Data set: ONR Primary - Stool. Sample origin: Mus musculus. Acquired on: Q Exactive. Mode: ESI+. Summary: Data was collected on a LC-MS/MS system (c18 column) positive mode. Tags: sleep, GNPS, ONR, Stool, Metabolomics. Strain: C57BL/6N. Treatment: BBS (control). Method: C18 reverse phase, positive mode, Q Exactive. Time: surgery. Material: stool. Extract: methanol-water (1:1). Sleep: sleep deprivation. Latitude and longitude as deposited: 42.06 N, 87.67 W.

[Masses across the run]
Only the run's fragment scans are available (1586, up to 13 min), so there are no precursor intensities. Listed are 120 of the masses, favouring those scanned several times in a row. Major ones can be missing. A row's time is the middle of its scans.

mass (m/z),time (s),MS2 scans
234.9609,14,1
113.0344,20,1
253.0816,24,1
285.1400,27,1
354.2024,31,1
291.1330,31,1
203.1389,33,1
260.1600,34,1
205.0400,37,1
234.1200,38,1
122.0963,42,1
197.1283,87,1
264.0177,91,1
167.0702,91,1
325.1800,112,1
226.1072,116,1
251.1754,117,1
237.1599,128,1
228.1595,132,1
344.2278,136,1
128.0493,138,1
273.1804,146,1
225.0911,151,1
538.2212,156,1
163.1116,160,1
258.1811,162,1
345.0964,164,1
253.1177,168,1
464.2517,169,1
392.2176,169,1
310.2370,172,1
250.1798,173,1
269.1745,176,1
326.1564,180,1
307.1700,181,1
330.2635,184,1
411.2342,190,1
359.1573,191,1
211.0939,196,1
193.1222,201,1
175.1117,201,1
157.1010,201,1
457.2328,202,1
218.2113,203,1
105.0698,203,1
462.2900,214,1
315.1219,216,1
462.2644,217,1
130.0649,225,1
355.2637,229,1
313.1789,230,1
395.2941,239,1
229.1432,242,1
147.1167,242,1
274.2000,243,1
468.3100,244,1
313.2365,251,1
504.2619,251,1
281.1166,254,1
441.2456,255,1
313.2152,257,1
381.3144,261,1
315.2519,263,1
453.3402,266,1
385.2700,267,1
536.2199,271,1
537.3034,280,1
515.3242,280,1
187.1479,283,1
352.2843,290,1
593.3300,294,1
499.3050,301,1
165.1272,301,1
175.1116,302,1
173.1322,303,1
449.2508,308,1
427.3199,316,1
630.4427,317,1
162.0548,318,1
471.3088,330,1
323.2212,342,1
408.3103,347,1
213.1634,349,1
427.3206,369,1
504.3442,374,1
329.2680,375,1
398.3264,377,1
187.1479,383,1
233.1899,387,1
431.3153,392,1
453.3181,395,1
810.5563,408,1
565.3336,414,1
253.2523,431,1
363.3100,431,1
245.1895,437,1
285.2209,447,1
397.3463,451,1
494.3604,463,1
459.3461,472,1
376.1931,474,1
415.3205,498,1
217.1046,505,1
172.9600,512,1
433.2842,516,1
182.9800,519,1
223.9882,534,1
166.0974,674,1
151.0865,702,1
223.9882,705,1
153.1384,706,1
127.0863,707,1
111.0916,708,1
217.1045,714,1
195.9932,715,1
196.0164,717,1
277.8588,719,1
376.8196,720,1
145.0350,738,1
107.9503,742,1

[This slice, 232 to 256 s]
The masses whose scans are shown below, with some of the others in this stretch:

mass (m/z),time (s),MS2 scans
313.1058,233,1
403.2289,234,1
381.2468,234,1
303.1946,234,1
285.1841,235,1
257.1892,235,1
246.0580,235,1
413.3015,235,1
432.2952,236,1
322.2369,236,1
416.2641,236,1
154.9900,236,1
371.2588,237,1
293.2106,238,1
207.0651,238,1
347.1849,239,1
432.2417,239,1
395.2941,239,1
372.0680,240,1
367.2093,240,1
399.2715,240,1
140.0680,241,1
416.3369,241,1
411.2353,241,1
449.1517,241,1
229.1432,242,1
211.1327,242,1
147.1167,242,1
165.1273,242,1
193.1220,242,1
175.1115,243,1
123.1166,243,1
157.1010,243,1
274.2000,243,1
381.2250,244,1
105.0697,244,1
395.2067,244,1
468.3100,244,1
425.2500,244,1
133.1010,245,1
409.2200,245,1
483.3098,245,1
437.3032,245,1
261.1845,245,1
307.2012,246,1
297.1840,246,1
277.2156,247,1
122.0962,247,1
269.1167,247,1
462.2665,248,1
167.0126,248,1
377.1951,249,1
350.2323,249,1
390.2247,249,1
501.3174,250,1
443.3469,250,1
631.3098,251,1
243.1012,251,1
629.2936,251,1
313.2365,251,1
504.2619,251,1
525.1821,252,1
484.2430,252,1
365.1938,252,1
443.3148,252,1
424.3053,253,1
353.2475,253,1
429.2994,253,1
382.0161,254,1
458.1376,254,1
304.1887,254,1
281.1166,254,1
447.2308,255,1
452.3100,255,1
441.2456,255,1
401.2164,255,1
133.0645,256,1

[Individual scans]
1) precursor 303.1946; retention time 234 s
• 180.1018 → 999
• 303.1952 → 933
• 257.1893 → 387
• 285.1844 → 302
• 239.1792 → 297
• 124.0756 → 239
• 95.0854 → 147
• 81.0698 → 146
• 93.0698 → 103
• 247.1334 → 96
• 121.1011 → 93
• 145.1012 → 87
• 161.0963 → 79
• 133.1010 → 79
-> Ion formula C19H27O3+; adduct and structure open. This scan alone may not settle the call.
Peak formulas, by exact mass:
- 303.1952 precursor
- 285.1844 C19H25O2+ (loss of H2O)
- 257.1893 C18H25O+ (loss of CH2O2)
- 247.1334 C15H19O3+ (loss of C4H8)
- 239.1792 C18H23+ (loss of CH2O2 + H2O)
- 161.0963 C11H13O+
- 145.1012 C11H13+
- 133.1010 C10H13+
- 121.1011 C9H13+
- 95.0854 C7H11+
- 93.0698 C7H9+
- 81.0698 C6H9+

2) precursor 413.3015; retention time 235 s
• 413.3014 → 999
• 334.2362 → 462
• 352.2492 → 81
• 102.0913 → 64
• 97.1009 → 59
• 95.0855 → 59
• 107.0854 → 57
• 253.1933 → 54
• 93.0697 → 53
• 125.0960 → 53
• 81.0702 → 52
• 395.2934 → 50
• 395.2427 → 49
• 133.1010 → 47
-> Best ion formula, uncertain: C22H41N2O5+. This scan alone may not settle the call.
Peak formulas, by exact mass:
- 413.3014 precursor
- 352.2492 C20H34NO4+ (loss of C2H7NO)
- 334.2362 C20H32NO3+
- 133.1010 C10H13+
- 125.0960 C8H13O+
- 107.0854 C8H11+
- 102.0913 C5H12NO+
- 97.1009 C7H13+
- 95.0855 C7H11+
- 93.0697 C7H9+
- 81.0702 C6H9+

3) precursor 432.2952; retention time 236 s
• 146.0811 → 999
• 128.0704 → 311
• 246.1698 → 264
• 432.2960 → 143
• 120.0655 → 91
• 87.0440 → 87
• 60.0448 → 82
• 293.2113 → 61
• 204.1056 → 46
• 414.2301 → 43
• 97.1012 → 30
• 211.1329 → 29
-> Best ion formula, uncertain: C22H42NO7+. This scan alone may not settle the call.
Peak formulas, by exact mass:
- 432.2960 precursor
- 246.1698 C12H24NO4+
- 146.0811 C6H12NO3+
- 128.0704 C6H10NO2+
- 120.0655 C4H10NO3+
- 87.0440 C4H7O2+
- 60.0448 C2H6NO+

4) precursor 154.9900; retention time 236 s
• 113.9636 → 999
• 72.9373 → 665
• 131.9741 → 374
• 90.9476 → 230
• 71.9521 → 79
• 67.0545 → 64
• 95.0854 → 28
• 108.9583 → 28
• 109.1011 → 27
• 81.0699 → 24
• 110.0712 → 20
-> Reads as inorganic or metal-containing ion.

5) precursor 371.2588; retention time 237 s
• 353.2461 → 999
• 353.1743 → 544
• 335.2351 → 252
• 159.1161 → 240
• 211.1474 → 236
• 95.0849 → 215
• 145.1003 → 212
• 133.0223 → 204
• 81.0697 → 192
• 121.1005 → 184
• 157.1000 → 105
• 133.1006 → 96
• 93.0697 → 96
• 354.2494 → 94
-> Likely formula C24H38O5 ([M+H-2H2O]+, ion C24H35O3+).
Peak formulas, by exact mass:
- 353.2461 C24H33O2+ (loss of H2O)
- 211.1474 C16H19+
- 159.1161 C12H15+
- 145.1003 C11H13+
- 133.1006 C10H13+
- 121.1005 C9H13+
- 95.0849 C7H11+
- 93.0697 C7H9+
- 81.0697 C6H9+
Possible structures for C24H38O5 [M+H-2H2O]+ (probability):
- CC(CCC(=O)O)C1CCC2C3C(=CC(O)C12C)C1(C)CCC(O)CC1CC3O (0.08)
- CC(CCC(=O)O)C1CCC2C3C(=O)C(O)C4CC(O)CCC4(C)C3CCC12C (0.06)
- CC(CCC(=O)O)C1CCC2C3C(O)CC4CC(O)CCC4(C)C3C(=O)CC12C (0.04)
- none of these (0.82)

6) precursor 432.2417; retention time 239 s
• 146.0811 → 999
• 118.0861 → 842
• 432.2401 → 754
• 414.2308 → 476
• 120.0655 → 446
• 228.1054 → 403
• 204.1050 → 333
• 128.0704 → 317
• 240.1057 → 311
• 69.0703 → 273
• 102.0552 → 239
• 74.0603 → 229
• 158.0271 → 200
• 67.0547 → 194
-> Best ion formula, uncertain: C21H38NO6S+. This spectrum alone may not be enough to confirm it.
Peak formulas, by exact mass:
- 432.2401 precursor
- 414.2308 C21H36NO5S+ (loss of H2O)
- 240.1057 C12H18NO2S+
- 228.1054 C11H18NO2S+
- 204.1050 C9H18NO2S+
- 158.0271 C6H8NO2S+
- 146.0811 C6H12NO3+
- 128.0704 C6H10NO2+
- 120.0655 C4H10NO3+
- 118.0861 C5H12NO2+
- 102.0552 C4H8NO2+
- 74.0603 C3H8NO+
- 69.0703 C5H9+
- 67.0547 C5H7+

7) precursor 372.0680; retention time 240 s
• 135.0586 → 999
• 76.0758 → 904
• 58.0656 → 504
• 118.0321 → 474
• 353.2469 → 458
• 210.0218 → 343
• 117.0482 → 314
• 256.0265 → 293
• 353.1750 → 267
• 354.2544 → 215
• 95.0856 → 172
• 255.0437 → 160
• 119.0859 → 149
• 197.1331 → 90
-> Likely formula C14H17N3O5S2 ([M+H]+, ion C14H18N3O5S2+).
Peak formulas, by exact mass:
- 256.0265 C10H10NO5S+
- 255.0437 C10H11N2O4S+
- 210.0218 C9H8NO3S+
- 135.0586 C4H11N2OS+
- 119.0859 C9H11+
- 118.0321 C4H8NOS+
- 117.0482 C4H9N2S+
- 95.0856 C7H11+
- 76.0758 C3H10NO+
- 58.0656 C3H8N+
Possible structures for C14H17N3O5S2 [M+H]+ (probability):
- CC(O)CNC(=S)NC(=O)C1=C(O)c2ccccc2S(=O)(=O)N1C (in silico) (0.12)
- none of these (0.88)

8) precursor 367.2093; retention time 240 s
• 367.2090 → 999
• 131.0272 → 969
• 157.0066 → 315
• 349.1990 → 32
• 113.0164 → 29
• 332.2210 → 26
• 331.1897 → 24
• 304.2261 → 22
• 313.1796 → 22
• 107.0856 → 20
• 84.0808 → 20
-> Best ion formula, uncertain: C18H32NaO6+. This scan alone may not settle the call. Much of the strong signal is not assigned to this ion.

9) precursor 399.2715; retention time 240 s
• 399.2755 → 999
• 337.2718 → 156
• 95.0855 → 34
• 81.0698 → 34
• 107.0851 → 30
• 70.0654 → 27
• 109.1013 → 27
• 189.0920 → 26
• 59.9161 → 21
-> Fragments with one fitting formula: 109.1013 C8H13+, 107.0851 C8H11+, 95.0855 C7H11+, 81.0698 C6H9+, 70.0654 C4H8N+. Often a marker: 70.0654 (proline immonium); isomers are possible. Formula: undetermined. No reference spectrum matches.

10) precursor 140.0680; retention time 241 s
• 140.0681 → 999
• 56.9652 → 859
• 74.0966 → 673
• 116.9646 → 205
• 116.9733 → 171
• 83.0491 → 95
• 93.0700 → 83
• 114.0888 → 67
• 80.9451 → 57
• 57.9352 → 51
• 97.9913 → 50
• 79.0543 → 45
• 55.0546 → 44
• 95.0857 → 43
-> Best ion formula, uncertain: C5H11NNaO2+. This spectrum alone may not be enough to confirm it. Much of the strong signal is not assigned to this ion.

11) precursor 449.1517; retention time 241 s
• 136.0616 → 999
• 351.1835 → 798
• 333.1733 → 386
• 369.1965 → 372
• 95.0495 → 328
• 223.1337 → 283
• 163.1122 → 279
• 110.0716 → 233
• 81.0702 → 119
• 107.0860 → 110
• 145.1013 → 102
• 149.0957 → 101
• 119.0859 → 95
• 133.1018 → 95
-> Losses from the precursor: SO3 to 369.1965. Fragments with one fitting formula: 163.1122 C11H15O+, 149.0957 C10H13O+, 145.1013 C11H13+, 136.0616 C5H6N5+, 119.0859 C9H11+, 107.0860 C8H11+, 95.0495 C6H7O+, 81.0702 C6H9+. Often a marker: 136.0616 (protonated adenine); isomers are possible. Formula: undetermined. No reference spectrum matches.

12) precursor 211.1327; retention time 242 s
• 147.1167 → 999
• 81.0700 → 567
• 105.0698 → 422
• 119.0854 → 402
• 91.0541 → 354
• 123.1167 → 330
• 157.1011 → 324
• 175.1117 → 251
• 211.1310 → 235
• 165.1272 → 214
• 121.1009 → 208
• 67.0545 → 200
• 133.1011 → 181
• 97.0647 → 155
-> A weak lead: FA 12:2;O2, C12H20O4, [M+H-H2O]+.
Peak formulas, by exact mass:
- 211.1310 precursor
- 175.1117 C12H15O+ (loss of 2 H2O)
- 165.1272 C11H17O+ (loss of CH2O2)
- 157.1011 C12H13+ (loss of 3 H2O)
- 147.1167 C11H15+ (loss of CH2O2 + H2O)
- 133.1011 C10H13+ (loss of C2H6O3)
- 123.1167 C9H15+ (loss of C3H4O3)
- 121.1009 C9H13+ (loss of C3H6O3)
- 119.0854 C9H11+ (loss of C3H8O3)
- 105.0698 C8H9+
- 97.0647 C6H9O+
- 91.0541 C7H7+
- 81.0700 C6H9+
- 67.0545 C5H7+

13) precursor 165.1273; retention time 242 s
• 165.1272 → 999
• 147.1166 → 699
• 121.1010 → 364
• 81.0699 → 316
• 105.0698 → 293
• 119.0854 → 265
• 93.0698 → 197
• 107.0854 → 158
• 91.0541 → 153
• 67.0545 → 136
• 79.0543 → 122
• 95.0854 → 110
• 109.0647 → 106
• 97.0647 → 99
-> Ion formula C11H17O+; adduct and structure open. Possibly formed in the source.
Peak formulas, by exact mass:
- 165.1272 precursor
- 147.1166 C11H15+ (loss of H2O)
- 121.1010 C9H13+ (loss of C2H4O)
- 119.0854 C9H11+ (loss of C2H6O)
- 109.0647 C7H9O+ (loss of C4H8)
- 107.0854 C8H11+ (loss of C3H6O)
- 105.0698 C8H9+ (loss of C3H8O)
- 97.0647 C6H9O+ (loss of C5H8)
- 95.0854 C7H11+ (loss of C4H6O)
- 93.0698 C7H9+ (loss of C4H8O)
- 91.0541 C7H7+ (loss of C4H10O)
- 81.0699 C6H9+ (loss of C5H8O)
- 79.0543 C6H7+ (loss of C5H10O)
- 67.0545 C5H7+ (loss of C6H10O)

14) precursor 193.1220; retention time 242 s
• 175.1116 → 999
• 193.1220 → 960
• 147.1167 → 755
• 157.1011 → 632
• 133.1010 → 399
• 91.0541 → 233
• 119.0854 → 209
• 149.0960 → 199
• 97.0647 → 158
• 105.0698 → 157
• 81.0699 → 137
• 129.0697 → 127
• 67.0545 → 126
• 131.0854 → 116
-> Appears at about the same time as scan 12, and the two masses fit one molecule, C12H20O4, as [M+H-H2O]+ there and [M+H-2H2O]+ here. That would make the ion C12H17O2+.
Peak formulas, by exact mass:
- 193.1220 precursor
- 175.1116 C12H15O+ (loss of H2O)
- 157.1011 C12H13+ (loss of 2 H2O)
- 149.0960 C10H13O+ (loss of C2H4O)
- 147.1167 C11H15+ (loss of CH2O2)
- 133.1010 C10H13+ (loss of C2H4O2)
- 131.0854 C10H11+ (loss of C2H6O2)
- 129.0697 C10H9+
- 119.0854 C9H11+ (loss of C3H6O2)
- 105.0698 C8H9+ (loss of C4H8O2)
- 97.0647 C6H9O+ (loss of C6H8O)
- 91.0541 C7H7+
- 81.0699 C6H9+
- 67.0545 C5H7+

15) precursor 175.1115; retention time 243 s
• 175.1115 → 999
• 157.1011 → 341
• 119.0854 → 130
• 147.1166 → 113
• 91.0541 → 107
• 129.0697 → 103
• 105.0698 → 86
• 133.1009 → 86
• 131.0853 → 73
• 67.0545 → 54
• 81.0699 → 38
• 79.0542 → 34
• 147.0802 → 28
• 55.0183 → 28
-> Ion formula C12H15O+; adduct and structure open. Possibly formed in the source.
Peak formulas, by exact mass:
- 175.1115 precursor
- 157.1011 C12H13+ (loss of H2O)
- 147.1166 C11H15+ (loss of CO)
- 147.0802 C10H11O+ (loss of C2H4)
- 133.1009 C10H13+ (loss of C2H2O)
- 131.0853 C10H11+ (loss of C2H4O)
- 129.0697 C10H9+ (loss of C2H6O)
- 119.0854 C9H11+ (loss of C3H4O)
- 105.0698 C8H9+ (loss of C4H6O)
- 91.0541 C7H7+ (loss of C5H8O)
- 81.0699 C6H9+ (loss of C6H6O)
- 79.0542 C6H7+ (loss of C6H8O)
- 67.0545 C5H7+
- 55.0183 C3H3O+

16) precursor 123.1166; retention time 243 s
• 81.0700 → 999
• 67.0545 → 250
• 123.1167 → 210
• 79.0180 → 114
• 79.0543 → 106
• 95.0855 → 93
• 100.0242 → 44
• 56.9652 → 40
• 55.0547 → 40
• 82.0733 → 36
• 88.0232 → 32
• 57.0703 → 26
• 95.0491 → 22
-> Ion formula C9H15+; adduct and structure open. Possibly formed in the source.
Peak formulas, by exact mass:
- 123.1167 precursor
- 95.0855 C7H11+ (loss of C2H4)
- 81.0700 C6H9+ (loss of C3H6)
- 79.0543 C6H7+ (loss of C3H8)
- 67.0545 C5H7+ (loss of C4H8)

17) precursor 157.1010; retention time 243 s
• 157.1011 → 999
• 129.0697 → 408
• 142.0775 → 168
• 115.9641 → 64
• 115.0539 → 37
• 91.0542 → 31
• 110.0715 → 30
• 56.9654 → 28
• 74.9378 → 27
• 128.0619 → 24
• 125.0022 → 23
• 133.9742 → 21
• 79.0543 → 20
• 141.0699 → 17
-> Ion formula C12H13+; adduct and structure open.
Peak formulas, by exact mass:
- 157.1011 precursor
- 142.0775 C11H10+•
- 141.0699 C11H9+ (loss of CH4)
- 129.0697 C10H9+ (loss of C2H4)
- 115.0539 C9H7+ (loss of C3H6)
- 91.0542 C7H7+ (loss of C5H6)
- 79.0543 C6H7+ (loss of C6H6)

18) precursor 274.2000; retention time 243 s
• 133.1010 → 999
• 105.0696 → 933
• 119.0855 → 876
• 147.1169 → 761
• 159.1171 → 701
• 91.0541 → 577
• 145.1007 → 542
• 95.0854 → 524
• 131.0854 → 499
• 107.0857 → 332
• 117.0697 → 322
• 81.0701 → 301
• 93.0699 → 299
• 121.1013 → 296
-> Best ion formula, uncertain: C14H28NO4+.
Peak formulas, by exact mass:
- 159.1171 C12H15+
- 147.1169 C11H15+
- 145.1007 C11H13+
- 133.1010 C10H13+
- 131.0854 C10H11+
- 121.1013 C9H13+
- 119.0855 C9H11+
- 117.0697 C9H9+
- 107.0857 C8H11+
- 105.0696 C8H9+
- 95.0854 C7H11+
- 93.0699 C7H9+
- 91.0541 C7H7+
- 81.0701 C6H9+

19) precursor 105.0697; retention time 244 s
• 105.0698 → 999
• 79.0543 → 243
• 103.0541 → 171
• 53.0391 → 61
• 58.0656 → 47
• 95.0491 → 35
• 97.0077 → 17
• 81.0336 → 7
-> Ion formula C8H9+; adduct and structure open.
Peak formulas, by exact mass:
- 105.0698 precursor
- 79.0543 C6H7+ (loss of C2H2)
- 53.0391 C4H5+ (loss of C4H4)

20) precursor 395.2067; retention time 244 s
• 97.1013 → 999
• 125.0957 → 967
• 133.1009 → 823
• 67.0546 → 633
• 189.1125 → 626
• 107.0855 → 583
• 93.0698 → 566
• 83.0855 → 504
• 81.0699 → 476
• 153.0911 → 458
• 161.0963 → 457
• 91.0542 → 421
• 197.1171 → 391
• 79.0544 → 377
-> Fragments with one fitting formula: 153.0911 C9H13O2+, 133.1009 C10H13+, 125.0957 C8H13O+, 107.0855 C8H11+, 97.1013 C7H13+, 93.0698 C7H9+, 91.0542 C7H7+, 83.0855 C6H11+, 81.0699 C6H9+, 79.0544 C6H7+, 67.0546 C5H7+. Often a marker: 91.0542 (benzyl or tropylium); isomers are possible. Formula: undetermined. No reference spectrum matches.

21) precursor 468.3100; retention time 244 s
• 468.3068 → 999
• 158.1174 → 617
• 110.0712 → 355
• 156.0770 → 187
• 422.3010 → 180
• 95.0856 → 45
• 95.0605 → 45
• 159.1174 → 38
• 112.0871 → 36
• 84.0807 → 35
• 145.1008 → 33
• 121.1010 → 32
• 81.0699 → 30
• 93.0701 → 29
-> Fragments with one fitting formula: 158.1174 C8H16NO2+, 156.0770 C6H10N3O2+, 145.1008 C11H13+, 121.1010 C9H13+, 112.0871 C5H10N3+, 110.0712 C5H8N3+, 95.0856 C7H11+, 95.0605 C5H7N2+, 84.0807 C5H10N+. Often a marker: 110.0712 (histidine immonium); isomers are possible. Formula: undetermined. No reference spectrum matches.

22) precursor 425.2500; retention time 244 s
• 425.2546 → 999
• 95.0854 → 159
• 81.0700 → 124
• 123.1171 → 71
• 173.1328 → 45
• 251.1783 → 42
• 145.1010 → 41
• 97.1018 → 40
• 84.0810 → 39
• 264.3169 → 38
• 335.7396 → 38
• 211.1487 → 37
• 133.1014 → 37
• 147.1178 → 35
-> Fragments with one fitting formula: 173.1328 C13H17+, 145.1010 C11H13+, 133.1014 C10H13+, 123.1171 C9H15+, 97.1018 C7H13+, 95.0854 C7H11+, 84.0810 C5H10N+, 81.0700 C6H9+. Often a marker: 84.0810 (lysine or pipecolate immonium); isomers are possible. Formula: undetermined. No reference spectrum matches.

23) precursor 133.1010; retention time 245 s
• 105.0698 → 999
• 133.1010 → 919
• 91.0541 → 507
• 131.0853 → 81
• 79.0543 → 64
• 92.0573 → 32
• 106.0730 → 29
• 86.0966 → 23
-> Ion formula C10H13+; adduct and structure open.
Peak formulas, by exact mass:
- 133.1010 precursor
- 105.0698 C8H9+ (loss of C2H4)
- 91.0541 C7H7+ (loss of C3H6)
- 79.0543 C6H7+ (loss of C4H6)

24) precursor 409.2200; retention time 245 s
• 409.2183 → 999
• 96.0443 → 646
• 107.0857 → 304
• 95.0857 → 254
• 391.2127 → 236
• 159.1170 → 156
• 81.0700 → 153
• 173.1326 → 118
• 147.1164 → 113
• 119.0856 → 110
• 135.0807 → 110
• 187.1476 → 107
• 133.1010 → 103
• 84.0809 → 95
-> Fragments with one fitting formula: 173.1326 C13H17+, 159.1170 C12H15+, 147.1164 C11H15+, 135.0807 C9H11O+, 133.1010 C10H13+, 119.0856 C9H11+, 107.0857 C8H11+, 96.0443 C5H6NO+, 95.0857 C7H11+, 84.0809 C5H10N+, 81.0700 C6H9+. Tentative formulas, best first: C21H28F3N4O+, score 0.22. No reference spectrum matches.

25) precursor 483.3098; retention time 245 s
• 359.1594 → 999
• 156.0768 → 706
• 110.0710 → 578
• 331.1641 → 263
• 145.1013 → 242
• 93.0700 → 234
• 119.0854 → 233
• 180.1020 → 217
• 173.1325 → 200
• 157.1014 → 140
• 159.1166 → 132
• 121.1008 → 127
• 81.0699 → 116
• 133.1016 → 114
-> Ion formula C30H43O5+; adduct and structure open. Another ion of the same compound would help confirm this.

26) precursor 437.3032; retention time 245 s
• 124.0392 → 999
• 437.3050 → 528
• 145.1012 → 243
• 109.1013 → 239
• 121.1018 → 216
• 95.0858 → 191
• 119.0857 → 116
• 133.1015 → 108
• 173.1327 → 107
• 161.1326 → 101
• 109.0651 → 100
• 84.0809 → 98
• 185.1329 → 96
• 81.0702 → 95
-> Best ion formula, uncertain: C27H42NaO3+. Another ion of the same compound would help confirm this.
Peak formulas, by exact mass:
- 437.3050 precursor
- 185.1329 C14H17+
- 173.1327 C13H17+
- 161.1326 C12H17+
- 145.1012 C11H13+
- 133.1015 C10H13+
- 121.1018 C9H13+
- 119.0857 C9H11+
- 109.1013 C8H13+
- 109.0651 C7H9O+
- 95.0858 C7H11+
- 81.0702 C6H9+

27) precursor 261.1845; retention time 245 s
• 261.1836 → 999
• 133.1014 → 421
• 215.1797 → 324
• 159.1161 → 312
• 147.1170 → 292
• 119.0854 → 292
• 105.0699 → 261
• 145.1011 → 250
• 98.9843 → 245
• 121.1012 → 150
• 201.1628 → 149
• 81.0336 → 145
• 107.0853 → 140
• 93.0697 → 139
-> The ion is best explained as C17H25O2+.
Peak formulas, by exact mass:
- 261.1836 precursor
- 215.1797 C16H23+ (loss of CH2O2)
- 201.1628 C15H21+ (loss of C2H4O2)
- 159.1161 C12H15+
- 147.1170 C11H15+
- 145.1011 C11H13+
- 133.1014 C10H13+
- 121.1012 C9H13+
- 119.0854 C9H11+
- 107.0853 C8H11+
- 105.0699 C8H9+
- 93.0697 C7H9+
- 81.0336 C5H5O+

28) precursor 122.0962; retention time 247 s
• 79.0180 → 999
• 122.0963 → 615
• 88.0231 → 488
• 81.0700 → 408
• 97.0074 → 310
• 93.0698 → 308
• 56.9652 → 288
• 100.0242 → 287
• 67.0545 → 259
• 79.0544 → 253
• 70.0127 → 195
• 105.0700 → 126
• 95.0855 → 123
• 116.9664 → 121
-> Ion formula C8H12N+; adduct and structure open.

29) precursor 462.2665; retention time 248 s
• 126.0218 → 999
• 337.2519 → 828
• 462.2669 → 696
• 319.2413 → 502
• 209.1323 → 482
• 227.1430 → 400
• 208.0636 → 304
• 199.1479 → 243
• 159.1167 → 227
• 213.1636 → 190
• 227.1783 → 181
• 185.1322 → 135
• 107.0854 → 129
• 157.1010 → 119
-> Best ion formula, uncertain: C26H40NO4S+.
Peak formulas, by exact mass:
- 462.2669 precursor
- 337.2519 C24H33O+
- 319.2413 C24H31+
- 227.1783 C17H23+
- 227.1430 C16H19O+
- 213.1636 C16H21+
- 209.1323 C16H17+
- 208.0636 C7H14NO4S+
- 199.1479 C15H19+
- 185.1322 C14H17+
- 159.1167 C12H15+
- 157.1010 C12H13+
- 126.0218 C2H8NO3S+
- 107.0854 C8H11+

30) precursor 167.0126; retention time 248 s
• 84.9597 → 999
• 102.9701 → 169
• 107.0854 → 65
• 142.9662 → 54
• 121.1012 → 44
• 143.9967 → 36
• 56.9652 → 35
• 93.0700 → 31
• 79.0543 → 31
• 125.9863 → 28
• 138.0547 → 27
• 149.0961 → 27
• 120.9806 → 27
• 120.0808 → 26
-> Probably not a sample metabolite as such: calcium adduct ion, CaC5H7N2O2+.

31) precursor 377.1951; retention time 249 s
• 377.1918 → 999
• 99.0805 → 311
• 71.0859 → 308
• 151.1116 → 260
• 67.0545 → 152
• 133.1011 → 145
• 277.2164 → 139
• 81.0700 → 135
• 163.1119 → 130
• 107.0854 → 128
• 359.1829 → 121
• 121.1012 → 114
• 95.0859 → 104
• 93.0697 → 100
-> Fragments with one fitting formula: 163.1119 C11H15O+, 151.1116 C10H15O+, 133.1011 C10H13+, 121.1012 C9H13+, 107.0854 C8H11+, 99.0805 C6H11O+, 95.0859 C7H11+, 93.0697 C7H9+, 81.0700 C6H9+, 71.0859 C5H11+, 67.0545 C5H7+. Formula: undetermined. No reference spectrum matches.

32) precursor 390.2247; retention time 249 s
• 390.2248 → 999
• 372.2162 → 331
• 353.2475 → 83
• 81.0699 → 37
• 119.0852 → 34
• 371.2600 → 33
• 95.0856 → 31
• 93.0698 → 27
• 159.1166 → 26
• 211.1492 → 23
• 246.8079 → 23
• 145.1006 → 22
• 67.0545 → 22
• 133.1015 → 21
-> Best ion formula, uncertain: C20H33NNaO5+.

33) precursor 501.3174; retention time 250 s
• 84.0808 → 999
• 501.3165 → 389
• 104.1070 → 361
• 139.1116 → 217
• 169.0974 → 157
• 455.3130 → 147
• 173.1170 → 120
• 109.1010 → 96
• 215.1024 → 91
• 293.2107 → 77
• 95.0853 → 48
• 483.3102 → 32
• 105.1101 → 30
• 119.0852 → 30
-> Losses from the precursor: CH2O2 to 455.3130. Tentative formulas, best first: C25H45N2O8+, score 0.72; C26H41N6O4+, score 0.10. The first would be C25H44N2O8 as [M+H]+. Assuming C25H45N2O8+: fragments: 455.3130 C24H43N2O6+, 293.2107 C18H29O3+, 215.1024 C9H15N2O4+, 173.1170 C9H17O3+, 169.0974 C8H13N2O2+, 139.1116 C9H15O+, 109.1010 C8H13+, 104.1070 C5H14NO+, 95.0853 C7H11+, 84.0808 C5H10N+. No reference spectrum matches.

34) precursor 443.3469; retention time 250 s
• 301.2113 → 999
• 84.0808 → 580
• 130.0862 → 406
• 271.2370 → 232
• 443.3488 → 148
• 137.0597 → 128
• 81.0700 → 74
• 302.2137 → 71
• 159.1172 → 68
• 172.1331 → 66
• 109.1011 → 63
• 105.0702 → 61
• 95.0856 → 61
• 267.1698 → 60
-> Likely formula C24H46N2O5 ([M+H]+, ion C24H47N2O5+).
Peak formulas, by exact mass:
- 443.3488 precursor
- 301.2113 C15H29N2O4+
- 271.2370 C15H31N2O2+
- 172.1331 C9H18NO2+
- 159.1172 C12H15+
- 137.0597 C8H9O2+
- 130.0862 C6H12NO2+
- 109.1011 C8H13+
- 105.0702 C8H9+
- 95.0856 C7H11+
- 84.0808 C5H10N+
- 81.0700 C6H9+

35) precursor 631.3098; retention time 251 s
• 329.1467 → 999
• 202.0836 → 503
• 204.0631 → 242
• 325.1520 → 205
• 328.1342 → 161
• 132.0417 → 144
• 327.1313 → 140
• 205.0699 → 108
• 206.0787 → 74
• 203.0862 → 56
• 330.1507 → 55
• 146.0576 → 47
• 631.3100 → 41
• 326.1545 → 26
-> Best ion formula, uncertain: C33H44N4NaO7+.
Peak formulas, by exact mass:
- 631.3100 precursor
- 328.1342 C22H18NO2+
- 327.1313 C16H20N2NaO4+
- 325.1520 C17H22N2NaO3+
- 206.0787 C9H13NNaO3+
- 204.0631 C9H11NNaO3+
- 202.0836 C10H13NNaO2+
- 146.0576 C7H9NNaO+
- 132.0417 C6H7NNaO+
Possible structures for C33H44N4O7 [M+Na]+ (probability):
- CCC1=C(C)C(Cc2[nH]c(Cc3[nH]c(CC4NC(=O)C(C)=C4CCO)c(C)c3CCC(=O)O)c(CCC(=O)O)c2C)NC1=O (0.25)
- none of these (0.75)

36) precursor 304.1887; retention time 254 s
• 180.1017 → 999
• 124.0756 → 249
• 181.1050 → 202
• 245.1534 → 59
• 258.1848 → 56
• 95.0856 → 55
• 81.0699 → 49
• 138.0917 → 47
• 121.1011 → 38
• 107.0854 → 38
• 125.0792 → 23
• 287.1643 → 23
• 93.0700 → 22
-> Fragments with one fitting formula: 124.0756 C7H10NO+, 95.0856 C7H11+. Formula: undetermined. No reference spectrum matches.

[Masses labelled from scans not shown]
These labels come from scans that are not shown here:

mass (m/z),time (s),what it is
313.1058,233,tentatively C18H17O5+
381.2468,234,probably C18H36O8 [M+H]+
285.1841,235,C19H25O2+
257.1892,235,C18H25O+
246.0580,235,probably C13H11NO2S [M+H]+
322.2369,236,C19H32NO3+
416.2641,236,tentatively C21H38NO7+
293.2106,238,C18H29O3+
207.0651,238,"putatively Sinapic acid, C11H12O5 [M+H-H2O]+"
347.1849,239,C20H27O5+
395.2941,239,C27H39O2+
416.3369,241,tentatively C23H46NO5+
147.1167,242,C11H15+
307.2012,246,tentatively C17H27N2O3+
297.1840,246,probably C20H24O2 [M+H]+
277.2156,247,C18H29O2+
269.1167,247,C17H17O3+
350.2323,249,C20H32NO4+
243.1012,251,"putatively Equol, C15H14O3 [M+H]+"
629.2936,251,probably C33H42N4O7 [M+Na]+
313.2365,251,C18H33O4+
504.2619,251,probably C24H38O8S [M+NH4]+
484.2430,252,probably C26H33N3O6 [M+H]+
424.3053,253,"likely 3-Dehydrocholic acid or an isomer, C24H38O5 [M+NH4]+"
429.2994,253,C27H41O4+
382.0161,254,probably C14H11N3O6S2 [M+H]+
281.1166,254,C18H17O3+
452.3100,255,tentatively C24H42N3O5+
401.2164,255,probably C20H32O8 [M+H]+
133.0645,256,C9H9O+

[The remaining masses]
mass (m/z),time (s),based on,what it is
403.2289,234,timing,probably [M+Na]+ of the molecule that gives 381.2468 (C18H36O8)
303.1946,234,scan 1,probably C19H27O3+
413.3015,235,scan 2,tentatively C22H41N2O5+
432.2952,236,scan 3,tentatively C22H42NO7+
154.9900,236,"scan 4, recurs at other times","probably an inorganic or metal-containing ion (perhaps background, or a peak's tail)"
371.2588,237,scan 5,probably C24H38O5 [M+H-2H2O]+
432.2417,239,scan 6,tentatively C21H38NO6S+
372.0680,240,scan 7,probably C14H17N3O5S2 [M+H]+
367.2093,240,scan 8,tentatively C18H32NaO6+ (the spectrum may be mixed)
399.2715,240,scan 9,unknown
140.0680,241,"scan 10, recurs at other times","tentatively C5H11NNaO2+ (the spectrum may be mixed) (perhaps background, or a peak's tail)"
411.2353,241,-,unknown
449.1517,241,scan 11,unknown
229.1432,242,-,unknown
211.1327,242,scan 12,"tentatively FA 12:2;O2, C12H20O4 [M+H-H2O]+"
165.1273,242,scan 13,C11H17O+
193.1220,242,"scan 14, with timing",probably [M+H-2H2O]+ of the molecule that gives 211.1327 (tentatively FA 12:2;O2)
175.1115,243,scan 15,C12H15O+
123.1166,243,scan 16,C9H15+
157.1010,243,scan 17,C12H13+
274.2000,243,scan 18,tentatively C14H28NO4+
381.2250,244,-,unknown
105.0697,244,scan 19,C8H9+
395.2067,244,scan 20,unknown
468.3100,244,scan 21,unknown
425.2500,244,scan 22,unknown
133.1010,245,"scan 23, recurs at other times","C10H13+ (perhaps background, or a peak's tail)"
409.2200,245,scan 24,unknown
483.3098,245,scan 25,probably C30H43O5+
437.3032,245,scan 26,tentatively C27H42NaO3+
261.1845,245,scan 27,C17H25O2+
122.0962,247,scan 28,probably C8H12N+
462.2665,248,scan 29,tentatively C26H40NO4S+
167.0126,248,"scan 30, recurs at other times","probably a calcium adduct ion (perhaps background, or a peak's tail)"
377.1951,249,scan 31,unknown
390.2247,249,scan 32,tentatively C20H33NNaO5+
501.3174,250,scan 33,unknown
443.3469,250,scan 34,probably C24H46N2O5 [M+H]+
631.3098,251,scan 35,tentatively C33H44N4NaO7+
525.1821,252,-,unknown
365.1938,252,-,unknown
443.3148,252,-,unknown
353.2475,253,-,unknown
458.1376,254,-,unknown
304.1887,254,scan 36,unknown
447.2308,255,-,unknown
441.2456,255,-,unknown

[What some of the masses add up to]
- At 234 s, 2 masses probably come from one molecule, C18H36O8: 381.2468 [M+H]+ and 403.2289 [M+Na]+.
- At 242 s, 2 masses probably come from one molecule, tentatively FA 12:2;O2 (C12H20O4): 211.1327 [M+H-H2O]+ and 193.1220 [M+H-2H2O]+.